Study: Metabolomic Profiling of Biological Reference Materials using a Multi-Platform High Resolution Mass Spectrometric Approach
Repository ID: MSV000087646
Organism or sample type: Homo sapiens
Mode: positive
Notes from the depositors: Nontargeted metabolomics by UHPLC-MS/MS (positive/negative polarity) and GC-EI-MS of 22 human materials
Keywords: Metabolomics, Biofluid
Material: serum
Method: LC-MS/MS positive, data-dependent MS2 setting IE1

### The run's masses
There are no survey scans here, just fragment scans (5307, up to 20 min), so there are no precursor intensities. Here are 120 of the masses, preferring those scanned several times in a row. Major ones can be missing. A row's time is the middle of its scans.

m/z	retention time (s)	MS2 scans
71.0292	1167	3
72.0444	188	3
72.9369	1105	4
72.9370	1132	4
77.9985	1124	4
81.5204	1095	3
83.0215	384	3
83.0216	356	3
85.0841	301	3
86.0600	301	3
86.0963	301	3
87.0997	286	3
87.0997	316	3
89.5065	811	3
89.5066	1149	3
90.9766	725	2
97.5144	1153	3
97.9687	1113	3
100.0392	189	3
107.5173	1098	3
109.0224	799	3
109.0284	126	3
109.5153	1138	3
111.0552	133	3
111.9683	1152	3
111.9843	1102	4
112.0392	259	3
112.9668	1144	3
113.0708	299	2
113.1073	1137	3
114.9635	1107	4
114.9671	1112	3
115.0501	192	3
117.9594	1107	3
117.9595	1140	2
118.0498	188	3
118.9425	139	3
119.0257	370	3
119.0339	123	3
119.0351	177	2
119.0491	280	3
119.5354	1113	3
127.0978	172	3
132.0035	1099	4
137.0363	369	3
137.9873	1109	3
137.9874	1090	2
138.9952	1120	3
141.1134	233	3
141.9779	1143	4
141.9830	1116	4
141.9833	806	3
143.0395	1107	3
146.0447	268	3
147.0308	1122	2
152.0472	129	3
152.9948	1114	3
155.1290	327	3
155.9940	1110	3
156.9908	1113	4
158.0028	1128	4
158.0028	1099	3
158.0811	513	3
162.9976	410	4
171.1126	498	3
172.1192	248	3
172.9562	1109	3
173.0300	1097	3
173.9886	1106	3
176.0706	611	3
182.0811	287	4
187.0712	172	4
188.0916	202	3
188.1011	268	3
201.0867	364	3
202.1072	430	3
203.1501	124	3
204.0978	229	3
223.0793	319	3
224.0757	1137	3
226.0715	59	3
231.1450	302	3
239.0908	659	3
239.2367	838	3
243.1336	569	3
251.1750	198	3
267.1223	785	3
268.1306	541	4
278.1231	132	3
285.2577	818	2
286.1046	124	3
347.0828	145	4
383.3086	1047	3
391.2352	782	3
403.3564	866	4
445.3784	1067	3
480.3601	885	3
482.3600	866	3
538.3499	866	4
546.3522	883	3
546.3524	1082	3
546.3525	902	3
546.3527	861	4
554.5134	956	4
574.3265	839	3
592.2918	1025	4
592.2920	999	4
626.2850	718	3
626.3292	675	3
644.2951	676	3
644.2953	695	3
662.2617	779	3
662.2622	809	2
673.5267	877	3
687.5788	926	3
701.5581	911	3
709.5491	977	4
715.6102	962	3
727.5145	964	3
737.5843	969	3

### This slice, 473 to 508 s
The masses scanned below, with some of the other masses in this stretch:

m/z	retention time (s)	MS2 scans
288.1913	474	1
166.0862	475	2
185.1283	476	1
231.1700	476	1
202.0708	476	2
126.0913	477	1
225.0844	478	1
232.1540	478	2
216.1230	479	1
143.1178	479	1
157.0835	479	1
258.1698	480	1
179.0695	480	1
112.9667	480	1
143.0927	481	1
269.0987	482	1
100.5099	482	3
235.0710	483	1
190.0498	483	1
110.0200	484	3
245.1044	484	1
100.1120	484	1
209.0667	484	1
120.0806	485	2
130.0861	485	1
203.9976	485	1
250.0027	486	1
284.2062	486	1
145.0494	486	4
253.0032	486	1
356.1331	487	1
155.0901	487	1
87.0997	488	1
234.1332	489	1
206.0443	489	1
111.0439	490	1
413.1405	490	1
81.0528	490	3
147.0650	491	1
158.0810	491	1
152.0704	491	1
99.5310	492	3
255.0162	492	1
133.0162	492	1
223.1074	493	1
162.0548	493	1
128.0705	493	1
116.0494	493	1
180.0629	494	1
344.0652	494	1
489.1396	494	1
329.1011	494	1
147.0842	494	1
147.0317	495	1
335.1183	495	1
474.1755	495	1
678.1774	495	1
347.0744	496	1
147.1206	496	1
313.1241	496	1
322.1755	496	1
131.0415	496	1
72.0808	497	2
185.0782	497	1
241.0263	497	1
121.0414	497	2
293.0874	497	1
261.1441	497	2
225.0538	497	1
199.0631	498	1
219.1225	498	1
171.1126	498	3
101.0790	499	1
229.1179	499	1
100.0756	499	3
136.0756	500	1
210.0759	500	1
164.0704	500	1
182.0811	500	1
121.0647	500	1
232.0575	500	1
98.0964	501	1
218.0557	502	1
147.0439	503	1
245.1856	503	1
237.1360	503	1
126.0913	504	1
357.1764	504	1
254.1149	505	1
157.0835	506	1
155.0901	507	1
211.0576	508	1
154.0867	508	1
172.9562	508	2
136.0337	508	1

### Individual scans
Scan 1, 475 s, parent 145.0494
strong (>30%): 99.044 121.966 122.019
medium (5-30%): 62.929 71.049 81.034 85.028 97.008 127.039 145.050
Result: Ion formula C6H9O4+; adduct and structure open.
Fragment ions:
- 145.050: precursor
- 127.039: C6H7O3+ (loss of H2O)
- 99.044: C5H7O2+ (loss of CH2O2)
- 85.028: C4H5O2+ (loss of C2H4O2)
- 81.034: C5H5O+ (loss of CH2O2 + H2O)
- 71.049: C4H7O+ (loss of C2H2O3)

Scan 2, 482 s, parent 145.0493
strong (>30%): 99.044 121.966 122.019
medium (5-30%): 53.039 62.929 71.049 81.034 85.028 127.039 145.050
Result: Ion formula C6H9O4+; adduct and structure open.
Fragment ions:
- 145.050: precursor
- 127.039: C6H7O3+ (loss of H2O)
- 99.044: C5H7O2+ (loss of CH2O2)
- 85.028: C4H5O2+ (loss of C2H4O2)
- 81.034: C5H5O+ (loss of CH2O2 + H2O)
- 71.049: C4H7O+ (loss of C2H2O3)
- 53.039: C4H5+ (loss of C2H4O4)

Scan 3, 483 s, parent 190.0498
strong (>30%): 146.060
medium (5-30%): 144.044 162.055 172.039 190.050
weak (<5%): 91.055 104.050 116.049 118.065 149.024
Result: Ion formula C10H8NO3+; adduct and structure open.
Fragment ions:
- 190.050: precursor
- 172.039: C10H6NO2+ (loss of H2O)
- 162.055: C9H8NO2+ (loss of CO)
- 146.060: C9H8NO+ (loss of CO2)
- 144.044: C9H6NO+ (loss of CH2O2)
- 118.065: C8H8N+ (loss of C2O3)

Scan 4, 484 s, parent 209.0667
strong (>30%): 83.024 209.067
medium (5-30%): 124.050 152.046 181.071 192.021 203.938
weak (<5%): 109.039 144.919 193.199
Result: Ion formula C8H9N4O3+; adduct and structure open.
Fragment ions:
- 209.067: precursor
- 181.071: C7H9N4O2+ (loss of CO)
- 152.046: C6H6N3O2+ (loss of C2H3NO)
- 124.050: C5H6N3O+ (loss of C3H3NO2)
- 109.039: C5H5N2O+
- 83.024: C3H3N2O+

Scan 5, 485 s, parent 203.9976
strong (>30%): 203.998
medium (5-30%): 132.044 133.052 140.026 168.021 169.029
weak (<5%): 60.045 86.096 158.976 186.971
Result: Ion formula C8H8Cl2NO+; adduct and structure open.
Fragment ions:
- 203.998: precursor
- 186.971: C8H5Cl2O+ (loss of NH3)
- 169.029: C8H8ClNO+•
- 168.021: C8H7ClNO+ (loss of HCl)
- 158.976: C7H5Cl2+ (loss of CH3NO)
- 140.026: C7H7ClN+ (loss of CHClO)
- 60.045: C2H6NO+

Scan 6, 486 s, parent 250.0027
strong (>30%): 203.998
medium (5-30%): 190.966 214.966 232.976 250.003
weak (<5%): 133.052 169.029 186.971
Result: Likely formula C9H9Cl2NO3 ([M+H]+, ion C9H10Cl2NO3+). Likely class: Carboxylic acids and derivatives.
Ranked candidates for C9H9Cl2NO3 [M+H]+:
- NC(Cc1cc(Cl)c(O)c(Cl)c1)C(=O)O 60%
- 2-amino-3-(2,6-dichloro-4-hydroxyphenyl)propanoic acid, NC(Cc1c(Cl)cc(O)cc1Cl)C(=O)O 5%
- something else 35%
Fragment ions:
- 250.003: precursor
- 232.976: C9H7Cl2O3+ (loss of NH3)
- 214.966: C9H5Cl2O2+ (loss of H2O + NH3)
- 203.998: C8H8Cl2NO+ (loss of CH2O2)
- 190.966: C7H5Cl2O2+ (loss of C2H5NO)

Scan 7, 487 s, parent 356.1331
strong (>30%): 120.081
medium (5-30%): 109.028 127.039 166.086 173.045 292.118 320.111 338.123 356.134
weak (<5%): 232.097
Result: Ion formula probably C16H22NO8+.
Fragment ions:
- 356.134: precursor
- 338.123: C16H20NO7+ (loss of H2O)
- 292.118: C15H18NO5+ (loss of CH2O2 + H2O)
- 232.097: C13H14NO3+
- 173.045: C7H9O5+
- 166.086: C9H12NO2+
- 127.039: C6H7O3+
- 120.081: C8H10N+
- 109.028: C6H5O2+

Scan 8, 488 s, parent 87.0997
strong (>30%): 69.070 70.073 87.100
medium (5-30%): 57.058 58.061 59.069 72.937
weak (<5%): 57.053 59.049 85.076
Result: Precursor loses NH3 to 70.073. No formula scored well. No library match.

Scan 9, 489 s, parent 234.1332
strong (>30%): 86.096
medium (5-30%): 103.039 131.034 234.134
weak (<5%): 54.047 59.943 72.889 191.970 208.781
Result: Ion formula probably C10H20NO5+. Likely class: Carboxylic acids and derivatives.
Ranked candidates for C10H19NO5 [M+H]+:
- 2-(2-methoxyethoxycarbonylamino)-4-methylpentanoic acid, COCCOC(=O)NC(CC(C)C)C(=O)O 9%
- 2-(3-hydroxypropoxycarbonylamino)-4-methylpentanoic acid, CC(C)CC(NC(=O)OCCCO)C(=O)O 4%
- something else 87%
Fragment ions:
- 234.134: precursor
- 131.034: C5H7O4+
- 103.039: C4H7O3+
- 86.096: C5H12N+

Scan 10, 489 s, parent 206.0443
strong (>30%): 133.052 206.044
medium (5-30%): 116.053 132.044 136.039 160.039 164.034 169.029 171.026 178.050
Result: Likely formula C10H7NO4 ([M+H]+, ion C10H8NO4+).
Fragment ions:
- 206.044: precursor
- 178.050: C9H8NO3+ (loss of CO)
- 164.034: C8H6NO3+ (loss of C2H2O)
- 160.039: C9H6NO2+ (loss of CH2O2)
- 136.039: C7H6NO2+ (loss of C3H2O2)
- 133.052: C8H7NO+•
- 132.044: C8H6NO+ (loss of C2H2O3)

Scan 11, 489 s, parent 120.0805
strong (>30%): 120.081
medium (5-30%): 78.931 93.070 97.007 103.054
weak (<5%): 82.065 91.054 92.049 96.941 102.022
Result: Ion formula C8H10N+; adduct and structure open. Possibly formed in the source.
Fragment ions:
- 120.081: precursor
- 103.054: C8H7+ (loss of NH3)
- 93.070: C7H9+ (loss of HCN)
- 92.049: C6H6N+ (loss of C2H4)
- 91.054: C7H7+ (loss of CH3N)
- 82.065: C5H8N+ (loss of C3H2)

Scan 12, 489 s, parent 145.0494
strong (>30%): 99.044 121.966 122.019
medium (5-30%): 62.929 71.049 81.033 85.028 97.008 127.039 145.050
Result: Ion formula C6H9O4+; adduct and structure open.
Fragment ions:
- 145.050: precursor
- 127.039: C6H7O3+ (loss of H2O)
- 99.044: C5H7O2+ (loss of CH2O2)
- 85.028: C4H5O2+ (loss of C2H4O2)
- 81.033: C5H5O+ (loss of CH2O2 + H2O)
- 71.049: C4H7O+ (loss of C2H2O3)

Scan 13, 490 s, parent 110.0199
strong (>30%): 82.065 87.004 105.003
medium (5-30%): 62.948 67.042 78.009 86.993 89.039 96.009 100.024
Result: Likely inorganic or metal-containing ion. This scan alone may not settle the call.

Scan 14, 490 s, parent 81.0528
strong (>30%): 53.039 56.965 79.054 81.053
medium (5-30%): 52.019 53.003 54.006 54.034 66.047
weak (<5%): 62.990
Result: No formula scored well. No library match.

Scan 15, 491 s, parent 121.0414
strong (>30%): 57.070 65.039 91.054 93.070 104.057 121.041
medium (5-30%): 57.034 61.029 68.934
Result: Ion formula probably C5H10ClO+. This scan alone may not settle the call.

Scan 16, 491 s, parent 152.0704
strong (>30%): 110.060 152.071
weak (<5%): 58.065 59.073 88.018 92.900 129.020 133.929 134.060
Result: Ion formula C8H10NO2+; adduct and structure open.
Fragment ions:
- 152.071: precursor
- 134.060: C8H8NO+ (loss of H2O)
- 110.060: C6H8NO+ (loss of C2H2O)

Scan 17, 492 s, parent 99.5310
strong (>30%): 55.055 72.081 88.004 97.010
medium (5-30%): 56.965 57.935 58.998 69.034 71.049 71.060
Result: No formula scored well. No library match.

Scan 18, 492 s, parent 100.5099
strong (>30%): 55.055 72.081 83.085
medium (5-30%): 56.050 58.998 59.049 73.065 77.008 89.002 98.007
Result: No formula scored well. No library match.

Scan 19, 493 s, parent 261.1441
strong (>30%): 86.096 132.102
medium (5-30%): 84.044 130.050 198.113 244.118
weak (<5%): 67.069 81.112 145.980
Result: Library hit: gamma-Glutamylleucine; C11H20N2O5; [M+H]+; CC(C)CC(N=C(O)CCC(N)C(=O)O)C(=O)O. Isomers are not excluded. Belongs to Carboxylic acids and derivatives.
Fragment ions:
- 244.118: C11H18NO5+ (loss of NH3)
- 198.113: C10H16NO3+ (loss of CH5NO2)
- 132.102: C6H14NO2+
- 130.050: C5H8NO3+
- 86.096: C5H12N+
- 84.044: C4H6NO+

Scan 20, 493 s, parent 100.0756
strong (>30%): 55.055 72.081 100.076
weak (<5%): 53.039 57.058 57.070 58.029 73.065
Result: Ion formula C5H10NO+; adduct and structure open.
Fragment ions:
- 100.076: precursor
- 72.081: C4H10N+ (loss of CO)
- 55.055: C4H7+ (loss of CH3NO)

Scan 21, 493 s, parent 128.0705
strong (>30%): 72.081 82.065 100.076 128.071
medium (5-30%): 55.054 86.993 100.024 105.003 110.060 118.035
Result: Ion formula C6H10NO2+; adduct and structure open. Likely class: Carboxylic acids and derivatives.
Ranked candidates for C6H11NO3 [M+H-H2O]+:
- N-Isobutyrylglycine, CC(C)C(=O)NCC(=O)O 6%
- 2-formamido-3-methylbutanoic acid, CC(C)C(NC=O)C(=O)O 4%
- something else 90%
Fragment ions:
- 128.071: precursor
- 110.060: C6H8NO+ (loss of H2O)
- 100.076: C5H10NO+ (loss of CO)
- 82.065: C5H8N+ (loss of CH2O2)
- 72.081: C4H10N+ (loss of C2O2)
- 55.054: C4H7+ (loss of C2H3NO2)

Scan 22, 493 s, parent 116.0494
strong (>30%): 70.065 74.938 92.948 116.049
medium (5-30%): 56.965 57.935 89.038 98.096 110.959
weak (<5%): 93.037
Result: Ion formula C8H6N+; adduct and structure open. Possibly formed in the source. Much of the strong signal is not assigned to this ion.

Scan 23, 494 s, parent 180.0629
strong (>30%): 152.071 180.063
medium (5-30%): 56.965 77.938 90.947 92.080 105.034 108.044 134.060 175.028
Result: Ion formula C7H11NNaO3+; adduct and structure open. This ion alone may not settle the call.

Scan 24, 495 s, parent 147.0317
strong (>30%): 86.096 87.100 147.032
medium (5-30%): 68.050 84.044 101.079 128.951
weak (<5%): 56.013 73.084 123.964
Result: Small ions: 84.044 C4H6NO+, 68.050 C4H6N+. No formula scored well. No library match.

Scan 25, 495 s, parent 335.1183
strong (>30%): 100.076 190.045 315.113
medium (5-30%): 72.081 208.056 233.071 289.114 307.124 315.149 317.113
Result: Precursor loses HF to 315.113, CO to 307.124, CH2O2 to 289.114. Small ions: 100.076 C5H10NO+, 72.081 C4H10N+. No formula scored well. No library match.

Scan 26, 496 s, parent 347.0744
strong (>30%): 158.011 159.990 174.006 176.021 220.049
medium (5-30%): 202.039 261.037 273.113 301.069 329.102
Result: Ranked ion formulas (unconfirmed): C11H16N4O7P+ 0.09. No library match.

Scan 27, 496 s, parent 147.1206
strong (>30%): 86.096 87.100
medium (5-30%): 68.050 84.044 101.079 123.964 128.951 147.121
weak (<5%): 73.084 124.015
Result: Ion formula C7H16NO2+; adduct and structure open. What was isolated is the M+1 isotope of that ion.

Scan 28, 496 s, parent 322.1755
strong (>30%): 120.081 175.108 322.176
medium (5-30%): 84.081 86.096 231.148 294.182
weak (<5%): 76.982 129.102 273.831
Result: Likely formula C16H23N3O4 ([M+H]+, ion C16H24N3O4+). Likely class: Carboxylic acids and derivatives.
Ranked candidates for C16H23N3O4 [M+H]+:
- NC(Cc1ccccc1)C(=O)NCCCCC(NC=O)C(=O)O (in silico) 18%
- NC(Cc1ccccc1)C(=O)NC(CCCCNC=O)C(=O)O (in silico) 3%
- something else 79%
Fragment ions:
- 322.176: precursor
- 231.148: C14H19N2O+ (loss of C2H5NO3)
- 175.108: C7H15N2O3+
- 129.102: C6H13N2O+
- 120.081: C8H10N+
- 86.096: C5H12N+
- 84.081: C5H10N+

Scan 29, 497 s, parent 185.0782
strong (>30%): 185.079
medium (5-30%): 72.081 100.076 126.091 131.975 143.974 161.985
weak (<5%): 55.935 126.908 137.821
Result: No formula scored well. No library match.

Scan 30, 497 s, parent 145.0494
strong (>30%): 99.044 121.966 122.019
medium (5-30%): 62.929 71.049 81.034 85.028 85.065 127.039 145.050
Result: Ion formula C6H9O4+; adduct and structure open.
Fragment ions:
- 145.050: precursor
- 127.039: C6H7O3+ (loss of H2O)
- 99.044: C5H7O2+ (loss of CH2O2)
- 85.028: C4H5O2+ (loss of C2H4O2)
- 81.034: C5H5O+ (loss of CH2O2 + H2O)
- 71.049: C4H7O+ (loss of C2H2O3)

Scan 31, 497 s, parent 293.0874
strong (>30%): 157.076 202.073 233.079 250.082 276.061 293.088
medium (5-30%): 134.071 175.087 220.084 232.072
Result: Likely formula C12H12N4O5 ([M+H]+, ion C12H13N4O5+).
Fragment ions:
- 293.088: precursor
- 276.061: C12H10N3O5+ (loss of NH3)
- 250.082: C11H12N3O4+ (loss of HNCO)
- 233.079: C11H11N3O3+•
- 232.072: C11H10N3O3+ (loss of CH3NO2)
- 220.084: C11H12N2O3+•
- 202.073: C11H10N2O2+•
- 175.087: C10H11N2O+
- 157.076: C10H9N2+
- 134.071: C7H8N3+

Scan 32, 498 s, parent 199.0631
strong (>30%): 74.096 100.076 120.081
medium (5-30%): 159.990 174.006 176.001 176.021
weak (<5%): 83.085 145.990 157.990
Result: Ion formula probably C9H12ClN2O+.

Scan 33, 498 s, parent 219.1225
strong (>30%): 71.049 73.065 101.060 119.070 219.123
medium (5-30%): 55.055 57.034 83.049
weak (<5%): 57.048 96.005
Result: Ion formula C10H19O5+; adduct and structure open.
Fragment ions:
- 219.123: precursor
- 119.070: C5H11O3+
- 101.060: C5H9O2+
- 83.049: C5H7O+
- 73.065: C4H9O+
- 71.049: C4H7O+
- 57.034: C3H5O+
- 55.055: C4H7+

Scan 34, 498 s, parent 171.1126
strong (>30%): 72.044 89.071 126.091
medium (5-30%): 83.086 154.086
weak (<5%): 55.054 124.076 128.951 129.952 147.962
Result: Ion formula C8H15N2O2+; adduct and structure open.
Fragment ions:
- 154.086: C8H12NO2+ (loss of NH3)
- 126.091: C7H12NO+ (loss of CH3NO)
- 89.071: C3H9N2O+ (loss of C5H6O)
- 83.086: C6H11+ (loss of C2H4N2O2)
- 72.044: C3H6NO+ (loss of C5H9NO)

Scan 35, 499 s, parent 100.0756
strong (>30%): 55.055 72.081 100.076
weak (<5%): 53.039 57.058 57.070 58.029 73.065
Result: Ion formula C5H10NO+; adduct and structure open.
Fragment ions:
- 100.076: precursor
- 72.081: C4H10N+ (loss of CO)
- 55.055: C4H7+ (loss of CH3NO)

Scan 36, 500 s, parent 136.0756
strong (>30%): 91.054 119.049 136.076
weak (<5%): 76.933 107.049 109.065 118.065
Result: Ion formula C8H10NO+; adduct and structure open.
Fragment ions:
- 136.076: precursor
- 119.049: C8H7O+ (loss of NH3)
- 118.065: C8H8N+ (loss of H2O)
- 91.054: C7H7+ (loss of CH3NO)

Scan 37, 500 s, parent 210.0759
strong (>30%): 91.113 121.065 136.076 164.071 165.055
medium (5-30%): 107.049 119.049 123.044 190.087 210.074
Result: Tentatively N-Formyl-tyrosine, O=CNC(Cc1ccc(O)cc1)C(=O)O (C10H11NO4, [M+H]+). Likely class: Carboxylic acids and derivatives.
Ranked candidates for C10H11NO4 [M+H]+:
- N-Formyl-tyrosine, O=CNC(Cc1ccc(O)cc1)C(=O)O 66%
- [5-(2-formamidoethyl)-2-hydroxyphenyl] formate, O=CNCCc1ccc(O)c(OC=O)c1 4%
- something else 30%
Fragment ions:
- 210.074: precursor
- 165.055: C9H9O3+ (loss of CH3NO)
- 164.071: C9H10NO2+ (loss of CH2O2)
- 136.076: C8H10NO+ (loss of C2H2O3)
- 123.044: C7H7O2+ (loss of C3H5NO2)
- 121.065: C8H9O+ (loss of C2H3NO3)
- 119.049: C8H7O+ (loss of C2H5NO3)
- 107.049: C7H7O+

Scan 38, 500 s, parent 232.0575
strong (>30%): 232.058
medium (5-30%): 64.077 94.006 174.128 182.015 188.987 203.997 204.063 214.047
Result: Elutes with scan 37, and the two masses fit one molecule, C10H11NO4, as [M+H]+ there and [M+Na]+ here. That would make the ion C10H11NNaO4+.

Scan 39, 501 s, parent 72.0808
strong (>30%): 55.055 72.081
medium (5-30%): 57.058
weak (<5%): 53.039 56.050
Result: Likely formula C4H9N ([M+H]+, ion C4H10N+).
Ranked candidates:
- Pyrrolidine, C1CCNC1 as [M+H]+ 19%
- 1-amino-2-methylpropan-2-ol, CC(C)(O)CN as [M+H-H2O]+ 5%
- something else 76%
Fragment ions:
- 72.081: precursor
- 55.055: C4H7+ (loss of NH3)

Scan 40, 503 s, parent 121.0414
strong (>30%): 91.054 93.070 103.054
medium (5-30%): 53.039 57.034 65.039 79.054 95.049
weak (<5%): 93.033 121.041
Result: Ion formula probably C5H10ClO+. This scan alone may not settle the call.

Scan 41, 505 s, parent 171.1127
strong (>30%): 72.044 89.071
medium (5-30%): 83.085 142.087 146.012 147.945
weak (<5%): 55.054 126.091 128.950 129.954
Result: Ion formula C8H15N2O2+; adduct and structure open.
Fragment ions:
- 89.071: C3H9N2O+ (loss of C5H6O)
- 83.085: C6H11+ (loss of C2H4N2O2)
- 72.044: C3H6NO+ (loss of C5H9NO)
- 55.054: C4H7+

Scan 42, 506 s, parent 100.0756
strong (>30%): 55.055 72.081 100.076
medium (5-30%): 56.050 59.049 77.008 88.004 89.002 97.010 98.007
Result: Ion formula C5H10NO+; adduct and structure open.
Fragment ions:
- 100.076: precursor
- 72.081: C4H10N+ (loss of CO)
- 59.049: C3H7O+ (loss of C2H3N)
- 56.050: C3H6N+ (loss of C2H4O)
- 55.055: C4H7+ (loss of CH3NO)

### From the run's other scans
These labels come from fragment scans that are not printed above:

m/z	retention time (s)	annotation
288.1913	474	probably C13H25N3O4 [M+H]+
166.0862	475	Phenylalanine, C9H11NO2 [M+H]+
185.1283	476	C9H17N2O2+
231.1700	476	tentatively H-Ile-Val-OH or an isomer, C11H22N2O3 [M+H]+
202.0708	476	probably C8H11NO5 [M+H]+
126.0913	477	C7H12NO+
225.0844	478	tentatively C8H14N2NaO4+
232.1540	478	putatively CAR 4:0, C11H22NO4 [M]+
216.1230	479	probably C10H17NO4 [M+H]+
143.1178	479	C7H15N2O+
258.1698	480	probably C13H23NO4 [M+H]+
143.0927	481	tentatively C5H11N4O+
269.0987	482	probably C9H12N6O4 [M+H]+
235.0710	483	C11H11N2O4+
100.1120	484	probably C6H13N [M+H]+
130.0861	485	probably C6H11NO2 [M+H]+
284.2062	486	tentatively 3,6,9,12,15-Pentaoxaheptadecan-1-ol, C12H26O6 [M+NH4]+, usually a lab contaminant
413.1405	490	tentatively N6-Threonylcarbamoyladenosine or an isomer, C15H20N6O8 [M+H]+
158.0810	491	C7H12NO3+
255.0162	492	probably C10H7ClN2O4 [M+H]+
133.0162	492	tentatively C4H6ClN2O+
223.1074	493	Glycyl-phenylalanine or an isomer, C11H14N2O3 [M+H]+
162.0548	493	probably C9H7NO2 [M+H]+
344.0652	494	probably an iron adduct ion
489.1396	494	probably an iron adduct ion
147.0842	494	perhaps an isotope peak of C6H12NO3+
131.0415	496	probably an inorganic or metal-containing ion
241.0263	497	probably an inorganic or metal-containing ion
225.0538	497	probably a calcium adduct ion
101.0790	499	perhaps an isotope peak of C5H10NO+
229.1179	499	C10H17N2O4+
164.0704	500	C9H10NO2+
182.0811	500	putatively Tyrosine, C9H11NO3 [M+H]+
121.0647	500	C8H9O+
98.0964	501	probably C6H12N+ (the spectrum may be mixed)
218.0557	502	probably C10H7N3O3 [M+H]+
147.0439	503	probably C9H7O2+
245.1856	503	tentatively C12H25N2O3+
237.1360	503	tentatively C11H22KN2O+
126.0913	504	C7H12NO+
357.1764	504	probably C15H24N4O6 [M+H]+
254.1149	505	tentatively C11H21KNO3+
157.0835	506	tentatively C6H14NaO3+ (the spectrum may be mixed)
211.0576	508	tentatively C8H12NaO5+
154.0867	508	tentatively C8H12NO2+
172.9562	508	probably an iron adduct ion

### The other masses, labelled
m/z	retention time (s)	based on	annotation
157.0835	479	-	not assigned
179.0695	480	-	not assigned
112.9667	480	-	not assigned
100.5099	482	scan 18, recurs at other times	not assigned (perhaps background, or a peak's tail)
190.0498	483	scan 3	C10H8NO3+
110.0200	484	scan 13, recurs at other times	probably an inorganic or metal-containing ion (perhaps background, or a peak's tail)
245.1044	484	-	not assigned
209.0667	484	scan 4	C8H9N4O3+
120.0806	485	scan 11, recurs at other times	C8H10N+ (perhaps background, or a peak's tail)
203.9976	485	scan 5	C8H8Cl2NO+
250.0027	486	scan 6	probably C9H9Cl2NO3 [M+H]+
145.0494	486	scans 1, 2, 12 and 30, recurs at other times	C6H9O4+ (perhaps background, or a peak's tail)
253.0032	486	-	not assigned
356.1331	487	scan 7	tentatively C16H22NO8+
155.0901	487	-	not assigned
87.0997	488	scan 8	not assigned
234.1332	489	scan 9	tentatively C10H20NO5+
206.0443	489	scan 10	probably C10H7NO4 [M+H]+
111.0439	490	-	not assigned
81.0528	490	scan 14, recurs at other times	not assigned (perhaps background, or a peak's tail)
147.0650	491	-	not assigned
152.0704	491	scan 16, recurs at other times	C8H10NO2+ (perhaps background, or a peak's tail)
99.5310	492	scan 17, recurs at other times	not assigned (perhaps background, or a peak's tail)
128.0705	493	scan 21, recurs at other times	C6H10NO2+ (perhaps background, or a peak's tail)
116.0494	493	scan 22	probably C8H6N+ (the spectrum may be mixed)
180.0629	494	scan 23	probably C7H11NNaO3+
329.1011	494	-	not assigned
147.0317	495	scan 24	not assigned
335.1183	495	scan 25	not assigned
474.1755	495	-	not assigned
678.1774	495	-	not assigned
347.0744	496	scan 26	not assigned
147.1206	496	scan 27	perhaps an isotope peak of C7H16NO2+
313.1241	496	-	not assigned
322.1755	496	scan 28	probably C16H23N3O4 [M+H]+
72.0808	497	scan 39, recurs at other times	probably C4H9N [M+H]+ (perhaps background, or a peak's tail)
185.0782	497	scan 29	not assigned
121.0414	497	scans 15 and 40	tentatively C5H10ClO+
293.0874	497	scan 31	probably C12H12N4O5 [M+H]+
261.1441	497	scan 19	putatively gamma-Glutamylleucine or an isomer, C11H20N2O5 [M+H]+
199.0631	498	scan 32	tentatively C9H12ClN2O+
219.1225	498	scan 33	C10H19O5+
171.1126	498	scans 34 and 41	C8H15N2O2+
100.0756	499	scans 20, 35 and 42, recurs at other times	C5H10NO+ (perhaps background, or a peak's tail)
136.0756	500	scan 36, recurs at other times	C8H10NO+ (perhaps background, or a peak's tail)
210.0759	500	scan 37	tentatively N-Formyl-tyrosine, C10H11NO4 [M+H]+
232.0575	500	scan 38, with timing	probably [M+Na]+ of the molecule that gives 210.0759 (tentatively N-Formyl-tyrosine)
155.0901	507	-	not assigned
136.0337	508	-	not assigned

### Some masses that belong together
- At 500 s, 2 masses probably come from one molecule, tentatively N-Formyl-tyrosine (C10H11NO4): 210.0759 [M+H]+ and 232.0575 [M+Na]+.